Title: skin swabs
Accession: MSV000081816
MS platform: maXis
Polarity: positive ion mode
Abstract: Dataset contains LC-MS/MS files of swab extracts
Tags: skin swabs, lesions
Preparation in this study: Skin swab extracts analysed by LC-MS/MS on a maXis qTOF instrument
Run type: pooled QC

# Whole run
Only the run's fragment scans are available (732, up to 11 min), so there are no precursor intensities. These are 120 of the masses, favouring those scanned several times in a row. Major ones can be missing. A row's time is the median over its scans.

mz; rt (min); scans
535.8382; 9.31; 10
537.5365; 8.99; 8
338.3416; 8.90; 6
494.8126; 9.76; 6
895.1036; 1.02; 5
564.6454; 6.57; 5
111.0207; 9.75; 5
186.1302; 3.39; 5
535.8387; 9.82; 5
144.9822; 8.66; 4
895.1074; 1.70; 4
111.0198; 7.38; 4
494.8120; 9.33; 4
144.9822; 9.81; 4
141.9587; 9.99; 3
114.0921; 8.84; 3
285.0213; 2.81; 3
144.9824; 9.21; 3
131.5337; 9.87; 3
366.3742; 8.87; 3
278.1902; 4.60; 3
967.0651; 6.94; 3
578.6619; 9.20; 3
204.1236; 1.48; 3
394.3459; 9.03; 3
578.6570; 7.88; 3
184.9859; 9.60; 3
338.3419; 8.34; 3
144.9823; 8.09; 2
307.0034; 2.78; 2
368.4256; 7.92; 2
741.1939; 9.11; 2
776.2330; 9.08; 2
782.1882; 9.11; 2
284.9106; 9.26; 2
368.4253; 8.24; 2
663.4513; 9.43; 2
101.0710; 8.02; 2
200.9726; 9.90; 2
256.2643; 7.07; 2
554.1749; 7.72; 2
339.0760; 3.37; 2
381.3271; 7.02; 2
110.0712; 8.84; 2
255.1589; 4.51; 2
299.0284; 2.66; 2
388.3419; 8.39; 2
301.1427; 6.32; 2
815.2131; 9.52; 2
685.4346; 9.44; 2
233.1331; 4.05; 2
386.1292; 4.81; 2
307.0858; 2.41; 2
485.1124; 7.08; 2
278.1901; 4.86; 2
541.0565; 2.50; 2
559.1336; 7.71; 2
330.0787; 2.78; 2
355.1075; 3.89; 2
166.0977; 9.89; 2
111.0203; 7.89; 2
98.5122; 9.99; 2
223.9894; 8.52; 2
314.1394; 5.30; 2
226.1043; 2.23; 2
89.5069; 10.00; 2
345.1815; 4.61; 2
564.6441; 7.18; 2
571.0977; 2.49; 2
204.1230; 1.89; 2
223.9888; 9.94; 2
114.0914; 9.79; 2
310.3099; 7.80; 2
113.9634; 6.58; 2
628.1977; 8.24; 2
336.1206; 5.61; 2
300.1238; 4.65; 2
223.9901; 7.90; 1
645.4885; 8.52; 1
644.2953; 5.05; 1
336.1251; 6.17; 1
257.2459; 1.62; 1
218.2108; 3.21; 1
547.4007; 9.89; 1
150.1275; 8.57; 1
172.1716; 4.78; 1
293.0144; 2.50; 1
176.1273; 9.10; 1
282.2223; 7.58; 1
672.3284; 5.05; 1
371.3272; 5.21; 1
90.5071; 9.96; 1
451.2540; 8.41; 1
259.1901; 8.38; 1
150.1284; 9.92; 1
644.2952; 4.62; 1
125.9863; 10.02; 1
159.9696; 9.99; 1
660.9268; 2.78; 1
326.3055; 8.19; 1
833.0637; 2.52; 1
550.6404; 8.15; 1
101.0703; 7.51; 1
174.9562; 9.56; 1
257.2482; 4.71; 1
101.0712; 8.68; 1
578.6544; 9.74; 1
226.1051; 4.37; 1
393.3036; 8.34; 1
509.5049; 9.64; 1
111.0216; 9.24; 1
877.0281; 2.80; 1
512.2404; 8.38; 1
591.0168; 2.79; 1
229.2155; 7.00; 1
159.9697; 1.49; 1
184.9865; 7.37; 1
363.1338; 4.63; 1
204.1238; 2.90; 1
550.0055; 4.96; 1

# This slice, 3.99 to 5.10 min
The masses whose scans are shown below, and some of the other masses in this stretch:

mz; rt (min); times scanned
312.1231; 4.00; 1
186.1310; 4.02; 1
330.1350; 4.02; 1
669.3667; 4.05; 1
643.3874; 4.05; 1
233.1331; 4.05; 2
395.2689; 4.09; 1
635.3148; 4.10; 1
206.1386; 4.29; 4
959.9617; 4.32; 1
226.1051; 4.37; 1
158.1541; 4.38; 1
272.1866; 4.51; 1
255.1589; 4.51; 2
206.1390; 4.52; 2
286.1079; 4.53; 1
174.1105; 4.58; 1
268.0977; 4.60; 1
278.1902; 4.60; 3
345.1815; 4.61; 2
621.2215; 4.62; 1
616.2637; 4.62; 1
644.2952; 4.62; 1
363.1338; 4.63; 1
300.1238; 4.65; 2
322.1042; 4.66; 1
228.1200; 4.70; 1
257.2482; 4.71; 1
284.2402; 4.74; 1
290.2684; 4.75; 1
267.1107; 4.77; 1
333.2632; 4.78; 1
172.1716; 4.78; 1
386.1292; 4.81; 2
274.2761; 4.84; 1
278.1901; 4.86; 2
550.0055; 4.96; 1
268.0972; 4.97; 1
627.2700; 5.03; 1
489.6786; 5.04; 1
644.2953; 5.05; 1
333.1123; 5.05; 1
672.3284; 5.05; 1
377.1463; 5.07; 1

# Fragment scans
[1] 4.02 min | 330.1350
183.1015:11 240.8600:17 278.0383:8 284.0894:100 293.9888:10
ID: Candidate ion formulas, none certain: C18H20NO5+, score 0.20.

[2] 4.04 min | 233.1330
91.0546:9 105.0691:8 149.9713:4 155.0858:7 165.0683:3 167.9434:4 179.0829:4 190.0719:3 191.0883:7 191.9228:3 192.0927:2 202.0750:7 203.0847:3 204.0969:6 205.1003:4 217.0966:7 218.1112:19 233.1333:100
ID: The ion is C18H17+. May be an in-source fragment. (p = 0.95).
Assigned peaks:
- 91.0546: C7H7+
- 105.0691: C8H9+
- 155.0858: C12H11+
- 165.0683: C13H9+
- 203.0847: C16H11+
- 205.1003: C16H13+
- 233.1333: C18H17+ precursor

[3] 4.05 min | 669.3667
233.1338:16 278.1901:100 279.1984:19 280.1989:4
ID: The ion is C42H50N2NaO4+. (p = 0.91).
Possible structures for C21H25NO2 [2M+Na]+ (probability):
- CN(C)CCCC1(OC=O)c2ccccc2CCc2ccccc21 (in silico): 0.15
- not listed: 0.85
Assigned peaks:
- 233.1338: C18H17+

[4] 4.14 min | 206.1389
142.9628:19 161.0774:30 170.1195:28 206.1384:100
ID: The ion is C9H20NO4+. A better scan would help confirm this.

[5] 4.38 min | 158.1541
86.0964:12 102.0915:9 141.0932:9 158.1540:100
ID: Likely formula C9H19NO ([M+H]+, ion C9H20NO+). (p = 0.90).
Assigned peaks:
- 86.0964: C5H12N+
- 102.0915: C5H12NO+
- 158.1540: C9H20NO+ precursor

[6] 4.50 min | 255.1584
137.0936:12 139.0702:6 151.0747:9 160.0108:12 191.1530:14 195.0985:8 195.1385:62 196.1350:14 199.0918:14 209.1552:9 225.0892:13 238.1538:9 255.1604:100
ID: Likely formula C14H22O4 ([M+H]+, ion C14H23O4+). A better scan would help confirm this. (p = 0.73).
Assigned peaks:
- 151.0747: C9H11O2+
- 195.1385: C12H19O2+
- 209.1552: C13H21O2+
- 255.1604: C14H23O4+ precursor

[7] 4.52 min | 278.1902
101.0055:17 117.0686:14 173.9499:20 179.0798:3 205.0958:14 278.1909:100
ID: Tentative composition C20H24N+.

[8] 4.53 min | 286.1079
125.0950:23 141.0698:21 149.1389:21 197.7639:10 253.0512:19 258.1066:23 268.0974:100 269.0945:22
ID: Likely formula C16H15NO4 ([M+H]+, ion C16H16NO4+). (p = 0.75).
Possible structures for C16H15NO4 [M+H]+ (probability):
- Coumarin 343, O=C(O)c1cc2cc3c4c(c2oc1=O)CCCN4CCC3: 0.42
- not listed: 0.58
Assigned peaks:
- 141.0698: C11H9+
- 268.0974: C16H14NO3+

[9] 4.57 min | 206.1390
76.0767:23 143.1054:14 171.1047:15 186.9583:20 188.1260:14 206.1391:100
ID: [M+H]+ of C9H19NO4; a weak lead is Dexpanthenol, CC(C)(CO)C(O)C(=O)NCCCO or something close to it. (p = 0.52).
Possible structures for C9H19NO4 [M+H]+ (probability):
- Dexpanthenol, CC(C)(CO)C(O)C(=O)NCCCO: 0.48
- 2-(3-aminopropoxy)-6-(hydroxymethyl)oxan-4-ol, NCCCOC1CC(O)CC(CO)O1: 0.06
- not listed: 0.46
Assigned peaks:
- 76.0767: C3H10NO+
- 143.1054: C8H15O2+
- 188.1260: C9H18NO3+
- 206.1391: C9H20NO4+ precursor

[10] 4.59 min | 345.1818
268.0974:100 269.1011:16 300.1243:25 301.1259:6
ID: Tentative composition C19H25N2O4+. (p = 0.86).
Possible structures for C19H21NO4 [M+NH4]+ (probability):
- CC(C)OC(=O)c1cc2cc3c4c(c2oc1=O)CCCN4CCC3: 0.43
- not listed: 0.57
Assigned peaks:
- 268.0974: C16H14NO3+
- 300.1243: C17H18NO4+

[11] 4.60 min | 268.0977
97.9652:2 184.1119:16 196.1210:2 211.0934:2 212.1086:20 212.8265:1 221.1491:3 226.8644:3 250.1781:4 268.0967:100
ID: Tentative composition C16H14NO3+. (p = 0.66).
Assigned peaks:
- 184.1119: C13H14N+
- 212.1086: C14H14NO+
- 268.0967: C16H14NO3+ precursor

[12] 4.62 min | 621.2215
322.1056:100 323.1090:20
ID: Tentative composition C34H34N2NaO8+. (p = 0.81)

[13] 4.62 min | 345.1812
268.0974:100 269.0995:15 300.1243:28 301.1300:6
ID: Tentative composition C19H25N2O4+. (p = 0.86).
Possible structures for C19H21NO4 [M+NH4]+ (probability):
- CC(C)OC(=O)c1cc2cc3c4c(c2oc1=O)CCCN4CCC3: 0.43
- not listed: 0.57
Assigned peaks:
- 268.0974: C16H14NO3+
- 300.1243: C17H18NO4+

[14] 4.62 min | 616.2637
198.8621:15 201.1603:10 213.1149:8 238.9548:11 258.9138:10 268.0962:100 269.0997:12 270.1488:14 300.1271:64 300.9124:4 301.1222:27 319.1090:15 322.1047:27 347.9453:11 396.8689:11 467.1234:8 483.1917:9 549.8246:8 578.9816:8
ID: Tentative composition C34H38N3O8+. Another ion of the same compound would help confirm this. (p = 0.80).
Assigned peaks:
- 201.1603: C10H21N2O2+
- 268.0962: C16H14NO3+
- 270.1488: C17H20NO2+
- 301.1222: C21H17O2+
- 483.1917: C29H27N2O5+

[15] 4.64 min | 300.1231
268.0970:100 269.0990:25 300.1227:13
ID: Likely formula C17H17NO4 ([M+H]+, ion C17H18NO4+). (p = 0.98).
Possible structures for C17H17NO4 [M+H]+ (probability):
- COC(=O)c1cc2cc3c4c(c2oc1=O)CCCN4CCC3 (in silico): 0.20
- not listed: 0.80
Assigned peaks:
- 268.0970: C16H14NO3+
- 300.1227: C17H18NO4+ precursor

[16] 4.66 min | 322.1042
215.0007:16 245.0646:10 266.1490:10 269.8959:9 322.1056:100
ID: Appears at about the same time as scan 15, and together they fit one molecule, C17H17NO4, as [M+H]+ there and [M+Na]+ here. That would make the ion C17H17NNaO4+.

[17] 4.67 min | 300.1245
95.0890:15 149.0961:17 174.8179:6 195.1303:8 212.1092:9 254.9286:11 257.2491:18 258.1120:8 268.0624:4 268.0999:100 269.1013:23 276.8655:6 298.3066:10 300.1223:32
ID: The ion is C17H18NO4+. A better scan would help confirm this. Some main peaks are unassigned, so the spectrum may be mixed.

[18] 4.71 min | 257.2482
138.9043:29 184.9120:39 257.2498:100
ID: Tentative composition C16H33O2+. Another ion of the same compound would help confirm this.

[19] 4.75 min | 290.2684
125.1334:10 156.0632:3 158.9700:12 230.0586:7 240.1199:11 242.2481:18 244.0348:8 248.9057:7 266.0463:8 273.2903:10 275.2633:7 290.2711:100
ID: Tentative composition C16H36NO3+.

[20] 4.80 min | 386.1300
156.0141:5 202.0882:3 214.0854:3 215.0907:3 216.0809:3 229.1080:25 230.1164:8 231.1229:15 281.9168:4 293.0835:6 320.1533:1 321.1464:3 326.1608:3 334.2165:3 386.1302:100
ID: Likely formula C18H19N5O3S ([M+H]+, ion C18H20N5O3S+). (p = 0.94). Likely class: Benzene and substituted derivatives.
Possible structures for C18H19N5O3S [M+H]+ (probability):
- Nc1ccc(S(=O)(=O)Nc2nc3ccccc3nc2N2CCOCC2)cc1: 0.11
- not listed: 0.89
Assigned peaks:
- 214.0854: C13H12NO2+
- 229.1080: C12H13N4O+
- 230.1164: C14H16NO2+
- 231.1229: C12H15N4O+
- 293.0835: C16H13N4S+
- 320.1533: C18H18N5O+
- 326.1608: C17H20N5O2+
- 386.1302: C18H20N5O3S+ precursor

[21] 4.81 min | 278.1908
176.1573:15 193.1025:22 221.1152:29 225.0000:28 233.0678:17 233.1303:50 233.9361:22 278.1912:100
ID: Tentative composition C20H24N+.

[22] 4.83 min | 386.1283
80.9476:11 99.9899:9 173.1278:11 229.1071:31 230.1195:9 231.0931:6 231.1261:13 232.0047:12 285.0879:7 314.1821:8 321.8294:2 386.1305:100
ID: Likely formula C18H19N5O3S ([M+H]+, ion C18H20N5O3S+). A better scan would help confirm this. (p = 0.93).
Possible structures for C18H19N5O3S [M+H]+ (probability):
- Nc1ccc(S(=O)(=O)Nc2nc3ccccc3nc2N2CCOCC2)cc1: 0.10
- not listed: 0.90
Assigned peaks:
- 229.1071: C12H13N4O+
- 231.1261: C12H15N4O+
- 232.0047: C11H6NO3S+
- 386.1305: C18H20N5O3S+ precursor

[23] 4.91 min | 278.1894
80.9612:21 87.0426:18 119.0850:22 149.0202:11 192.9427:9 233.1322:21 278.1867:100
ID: Tentative composition C20H24N+.

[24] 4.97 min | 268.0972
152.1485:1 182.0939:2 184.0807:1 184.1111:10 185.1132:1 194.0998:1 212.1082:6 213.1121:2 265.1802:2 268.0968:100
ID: The ion is C16H14NO3+. (p = 0.99).
Assigned peaks:
- 184.1111: C13H14N+
- 212.1082: C14H14NO+
- 268.0968: C16H14NO3+ precursor

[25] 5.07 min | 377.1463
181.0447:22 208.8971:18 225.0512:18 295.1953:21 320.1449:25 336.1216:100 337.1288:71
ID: Candidate ion formulas, none certain: C20H20F3N2O2+, score 0.33.

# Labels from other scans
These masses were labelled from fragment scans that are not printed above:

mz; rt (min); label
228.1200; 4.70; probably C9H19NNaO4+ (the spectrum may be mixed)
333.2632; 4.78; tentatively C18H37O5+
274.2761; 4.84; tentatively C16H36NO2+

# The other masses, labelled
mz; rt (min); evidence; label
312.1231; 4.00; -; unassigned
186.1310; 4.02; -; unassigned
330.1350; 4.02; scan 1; unassigned
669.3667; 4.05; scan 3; C42H50N2NaO4+
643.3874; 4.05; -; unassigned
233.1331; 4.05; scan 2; probably C18H17+
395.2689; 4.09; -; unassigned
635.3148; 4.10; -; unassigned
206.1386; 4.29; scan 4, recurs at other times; probably C9H20NO4+ (perhaps background, or a peak's tail)
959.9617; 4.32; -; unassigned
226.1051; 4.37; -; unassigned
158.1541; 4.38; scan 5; probably C9H19NO [M+H]+
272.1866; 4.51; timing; probably [M+NH4]+ of the molecule that gives 255.1589 (C14H22O4)
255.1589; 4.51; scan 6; probably C14H22O4 [M+H]+
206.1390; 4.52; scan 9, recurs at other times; tentatively Dexpanthenol or an isomer, C9H19NO4 [M+H]+ (perhaps background, or a peak's tail)
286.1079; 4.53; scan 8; probably C16H15NO4 [M+H]+
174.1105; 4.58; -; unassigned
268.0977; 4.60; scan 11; tentatively C16H14NO3+
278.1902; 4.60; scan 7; tentatively C20H24N+
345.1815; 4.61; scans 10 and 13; tentatively C19H25N2O4+
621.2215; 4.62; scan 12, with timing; probably [2M+Na]+ of the molecule that gives 300.1238 (C17H17NO4)
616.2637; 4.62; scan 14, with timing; probably [2M+NH4]+ of the molecule that gives 300.1238 (C17H17NO4)
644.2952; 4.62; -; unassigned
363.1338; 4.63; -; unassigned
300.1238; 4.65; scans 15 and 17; probably C17H17NO4 [M+H]+
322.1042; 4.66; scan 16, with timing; probably [M+Na]+ of the molecule that gives 300.1238 (C17H17NO4)
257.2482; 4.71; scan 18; tentatively C16H33O2+
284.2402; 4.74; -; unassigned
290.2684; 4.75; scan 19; tentatively C16H36NO3+
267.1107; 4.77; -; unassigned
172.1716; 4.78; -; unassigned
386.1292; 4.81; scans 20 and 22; probably C18H19N5O3S [M+H]+
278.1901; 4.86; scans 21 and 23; tentatively C20H24N+
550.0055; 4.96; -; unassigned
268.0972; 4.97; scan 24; C16H14NO3+
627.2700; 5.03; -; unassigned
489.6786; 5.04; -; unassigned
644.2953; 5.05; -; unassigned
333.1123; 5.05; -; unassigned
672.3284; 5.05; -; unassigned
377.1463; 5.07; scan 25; unassigned

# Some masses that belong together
- At 4.51 min, 2 masses probably come from one molecule, C14H22O4: 255.1589 [M+H]+ and 272.1866 [M+NH4]+.
- At 4.65 min, 4 masses probably come from one molecule, C17H17NO4: 300.1238 [M+H]+, 322.1042 [M+Na]+, 621.2215 [2M+Na]+ and 616.2637 [2M+NH4]+.